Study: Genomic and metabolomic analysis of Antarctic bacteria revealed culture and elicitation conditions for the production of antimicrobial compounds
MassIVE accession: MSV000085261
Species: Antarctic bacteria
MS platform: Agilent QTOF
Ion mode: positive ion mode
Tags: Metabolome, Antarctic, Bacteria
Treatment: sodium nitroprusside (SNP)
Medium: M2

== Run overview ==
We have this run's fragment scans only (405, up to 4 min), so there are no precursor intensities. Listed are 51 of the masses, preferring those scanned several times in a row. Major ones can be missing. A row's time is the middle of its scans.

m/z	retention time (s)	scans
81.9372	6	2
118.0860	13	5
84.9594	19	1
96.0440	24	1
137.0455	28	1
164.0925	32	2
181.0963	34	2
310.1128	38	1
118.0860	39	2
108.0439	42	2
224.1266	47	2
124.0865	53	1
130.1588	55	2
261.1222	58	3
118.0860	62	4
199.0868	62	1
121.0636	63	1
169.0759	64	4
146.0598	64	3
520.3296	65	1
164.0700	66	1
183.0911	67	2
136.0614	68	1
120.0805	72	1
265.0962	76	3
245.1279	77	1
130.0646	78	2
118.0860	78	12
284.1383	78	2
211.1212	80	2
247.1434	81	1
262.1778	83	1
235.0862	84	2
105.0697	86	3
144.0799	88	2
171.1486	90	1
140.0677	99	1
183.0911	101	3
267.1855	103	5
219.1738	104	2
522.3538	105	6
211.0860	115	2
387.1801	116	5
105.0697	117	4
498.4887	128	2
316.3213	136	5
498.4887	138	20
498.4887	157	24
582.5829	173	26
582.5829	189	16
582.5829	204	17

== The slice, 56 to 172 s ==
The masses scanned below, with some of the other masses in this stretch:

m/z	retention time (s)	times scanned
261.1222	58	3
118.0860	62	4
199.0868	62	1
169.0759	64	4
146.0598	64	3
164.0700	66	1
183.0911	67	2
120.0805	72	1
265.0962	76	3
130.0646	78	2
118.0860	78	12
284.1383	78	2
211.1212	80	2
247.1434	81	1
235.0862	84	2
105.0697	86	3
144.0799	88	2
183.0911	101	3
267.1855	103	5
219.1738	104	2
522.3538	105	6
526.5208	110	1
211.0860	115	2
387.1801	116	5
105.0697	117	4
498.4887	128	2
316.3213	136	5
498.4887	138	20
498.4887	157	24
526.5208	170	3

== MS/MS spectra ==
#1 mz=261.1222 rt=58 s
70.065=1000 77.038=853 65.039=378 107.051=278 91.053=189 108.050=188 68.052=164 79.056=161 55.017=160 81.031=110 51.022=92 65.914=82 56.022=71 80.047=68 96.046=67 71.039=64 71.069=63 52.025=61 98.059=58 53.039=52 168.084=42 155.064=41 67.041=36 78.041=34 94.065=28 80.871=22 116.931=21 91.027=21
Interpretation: Assigned ions: 91.053 C7H7+, 77.038 C6H5+, 70.065 C4H8N+, 65.039 C5H5+. [M+H]+ of C14H16N2O3: cyclo(tyrosyl-prolyl), O=C1NC(Cc2ccc(O)cc2)C(=O)N2CCCC12, or an isomer much like it. Likely class: Carboxylic acids and derivatives.

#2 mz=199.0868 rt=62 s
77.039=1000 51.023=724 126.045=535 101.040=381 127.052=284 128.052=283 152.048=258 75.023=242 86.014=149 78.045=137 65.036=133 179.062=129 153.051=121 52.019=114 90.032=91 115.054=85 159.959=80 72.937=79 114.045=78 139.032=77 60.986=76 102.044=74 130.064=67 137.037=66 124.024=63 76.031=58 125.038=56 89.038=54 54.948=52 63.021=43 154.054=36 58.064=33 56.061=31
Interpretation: Peaks explained: 152.048 C11H6N+, 101.040 C8H5+, 77.039 C6H5+, 51.023 C4H3+. Ion C12H11N2O+, likely [M+H]+ of C12H10N2O; structure open.

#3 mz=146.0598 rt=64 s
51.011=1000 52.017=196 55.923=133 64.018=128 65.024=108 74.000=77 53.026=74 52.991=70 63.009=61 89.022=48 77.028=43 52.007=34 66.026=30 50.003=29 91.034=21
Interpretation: Tentative composition C9H8NO+.

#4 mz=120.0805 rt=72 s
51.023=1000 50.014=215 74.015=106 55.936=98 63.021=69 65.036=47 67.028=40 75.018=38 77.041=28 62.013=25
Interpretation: Fragment formulas: 63.021 C5H3+, 51.023 C4H3+. Ion formula C8H10N+; adduct and structure open.

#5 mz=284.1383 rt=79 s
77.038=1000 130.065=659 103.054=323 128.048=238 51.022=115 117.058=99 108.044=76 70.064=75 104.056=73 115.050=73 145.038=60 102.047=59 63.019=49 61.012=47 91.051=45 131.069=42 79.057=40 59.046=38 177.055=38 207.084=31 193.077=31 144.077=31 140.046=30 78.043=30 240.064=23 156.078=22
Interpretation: Fragments: 130.065 C9H8N+, 128.048 C9H6N+, 103.054 C8H7+, 77.038 C6H5+, 70.064 C4H8N+, 51.022 C4H3+. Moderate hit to cyclo(L-Trp-L-Pro), O=C1NC(Cc2c[nH]c3ccccc23)C(=O)N2CCCC12; C16H17N3O2 as [M+H]+. The formula is firmer than the structure. Class: Organic acids and derivatives / Carboxylic acids and derivatives.

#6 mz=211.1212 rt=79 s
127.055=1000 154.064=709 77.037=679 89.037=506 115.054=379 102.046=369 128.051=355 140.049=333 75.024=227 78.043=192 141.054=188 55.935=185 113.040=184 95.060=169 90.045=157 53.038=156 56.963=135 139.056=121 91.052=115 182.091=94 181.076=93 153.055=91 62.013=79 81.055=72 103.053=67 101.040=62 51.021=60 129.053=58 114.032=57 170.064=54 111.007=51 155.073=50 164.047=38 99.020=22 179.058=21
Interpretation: Fragments: 154.064 C11H8N+, 140.049 C10H6N+, 127.055 C10H7+, 115.054 C9H7+, 89.037 C7H5+, 77.037 C6H5+. Ion C14H15N2+, likely [M+H]+ of C14H14N2; structure open.
Possible structures for C14H14N2 [M+H]+ (probability):
- 1-propyl-9H-pyrido[3,4-b]indole, CCCc1nccc2c1[nH]c1ccccc12 (41%)
- something else (59%)

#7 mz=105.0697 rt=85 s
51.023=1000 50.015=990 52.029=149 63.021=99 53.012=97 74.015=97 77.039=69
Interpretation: Fragment formulas: 77.039 C6H5+, 51.023 C4H3+. Ion formula C8H9+; adduct and structure open.

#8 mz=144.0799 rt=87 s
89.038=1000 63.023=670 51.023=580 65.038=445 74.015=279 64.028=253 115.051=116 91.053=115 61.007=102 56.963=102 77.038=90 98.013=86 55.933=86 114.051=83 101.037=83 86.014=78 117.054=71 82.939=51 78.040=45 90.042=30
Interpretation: Assigned product ions: 89.038 C7H5+, 65.038 C5H5+, 63.023 C5H3+, 51.023 C4H3+. Ion formula C10H10N+; adduct and structure open. Likely class: Quinolines and derivatives.

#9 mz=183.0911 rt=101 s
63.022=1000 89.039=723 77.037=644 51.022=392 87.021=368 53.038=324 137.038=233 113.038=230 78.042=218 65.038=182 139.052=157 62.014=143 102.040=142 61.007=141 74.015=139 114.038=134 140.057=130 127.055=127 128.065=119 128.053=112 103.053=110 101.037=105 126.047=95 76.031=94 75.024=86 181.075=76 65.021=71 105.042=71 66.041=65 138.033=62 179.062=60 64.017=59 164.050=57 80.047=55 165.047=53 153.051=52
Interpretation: Peaks explained: 89.039 C7H5+, 63.022 C5H3+. Ion formula C12H11N2+; adduct and structure open.

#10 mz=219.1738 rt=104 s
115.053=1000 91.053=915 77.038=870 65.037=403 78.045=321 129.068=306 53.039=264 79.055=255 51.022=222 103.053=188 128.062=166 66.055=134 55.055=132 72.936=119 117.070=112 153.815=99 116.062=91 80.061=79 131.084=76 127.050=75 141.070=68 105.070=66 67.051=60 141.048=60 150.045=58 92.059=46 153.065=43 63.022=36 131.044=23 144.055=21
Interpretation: Assigned ions: 115.053 C9H7+, 91.053 C7H7+, 77.038 C6H5+, 65.037 C5H5+. Ion formula C15H23O+; adduct and structure open.

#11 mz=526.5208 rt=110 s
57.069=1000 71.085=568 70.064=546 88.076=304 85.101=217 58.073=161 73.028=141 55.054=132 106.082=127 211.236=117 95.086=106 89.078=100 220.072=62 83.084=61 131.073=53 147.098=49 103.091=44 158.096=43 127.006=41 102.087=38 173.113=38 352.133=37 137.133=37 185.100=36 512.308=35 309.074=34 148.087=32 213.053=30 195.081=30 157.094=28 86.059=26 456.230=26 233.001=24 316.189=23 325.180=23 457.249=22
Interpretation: Fragments: 85.101 C6H13+, 71.085 C5H11+, 57.069 C4H9+. Ion formula C33H68NO3+; adduct and structure open.

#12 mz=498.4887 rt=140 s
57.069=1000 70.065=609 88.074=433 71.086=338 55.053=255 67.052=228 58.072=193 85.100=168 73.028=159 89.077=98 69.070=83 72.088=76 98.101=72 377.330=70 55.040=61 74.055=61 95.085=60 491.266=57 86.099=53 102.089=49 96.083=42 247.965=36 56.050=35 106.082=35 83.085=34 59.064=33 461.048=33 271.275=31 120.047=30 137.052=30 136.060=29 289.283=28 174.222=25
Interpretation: Assigned product ions: 71.086 C5H11+, 57.069 C4H9+, 55.053 C4H7+. Ion formula C31H64NO3+; adduct and structure open.

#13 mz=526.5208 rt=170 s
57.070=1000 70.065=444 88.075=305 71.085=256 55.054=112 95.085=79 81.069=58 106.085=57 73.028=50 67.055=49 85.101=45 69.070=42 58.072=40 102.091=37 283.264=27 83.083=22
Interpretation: Fragments: 71.085 C5H11+, 57.070 C4H9+. Ion formula C33H68NO3+; adduct and structure open.

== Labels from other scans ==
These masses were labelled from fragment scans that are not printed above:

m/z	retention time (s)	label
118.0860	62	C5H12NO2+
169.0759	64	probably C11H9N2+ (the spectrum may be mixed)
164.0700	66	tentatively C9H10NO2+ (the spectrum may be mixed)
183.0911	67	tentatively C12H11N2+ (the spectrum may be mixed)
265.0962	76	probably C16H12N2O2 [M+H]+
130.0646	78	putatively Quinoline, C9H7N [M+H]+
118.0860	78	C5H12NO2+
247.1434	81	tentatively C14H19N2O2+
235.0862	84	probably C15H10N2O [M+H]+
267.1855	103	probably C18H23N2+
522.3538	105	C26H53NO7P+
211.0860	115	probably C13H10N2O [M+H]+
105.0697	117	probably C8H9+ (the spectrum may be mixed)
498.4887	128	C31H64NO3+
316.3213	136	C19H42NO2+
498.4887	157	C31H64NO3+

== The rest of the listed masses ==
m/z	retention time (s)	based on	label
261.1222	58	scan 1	cyclo(tyrosyl-prolyl) or an isomer, C14H16N2O3 [M+H]+
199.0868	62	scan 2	probably C12H10N2O [M+H]+
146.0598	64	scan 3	tentatively C9H8NO+
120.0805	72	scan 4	C8H10N+
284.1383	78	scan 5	tentatively cyclo(L-Trp-L-Pro) or an isomer, C16H17N3O2 [M+H]+
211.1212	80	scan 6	probably C14H14N2 [M+H]+
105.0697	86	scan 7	C8H9+
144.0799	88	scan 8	C10H10N+
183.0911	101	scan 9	C12H11N2+
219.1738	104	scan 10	C15H23O+
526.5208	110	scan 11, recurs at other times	C33H68NO3+ (perhaps background, or a peak's tail)
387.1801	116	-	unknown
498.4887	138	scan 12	C31H64NO3+
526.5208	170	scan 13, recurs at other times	C33H68NO3+ (perhaps background, or a peak's tail)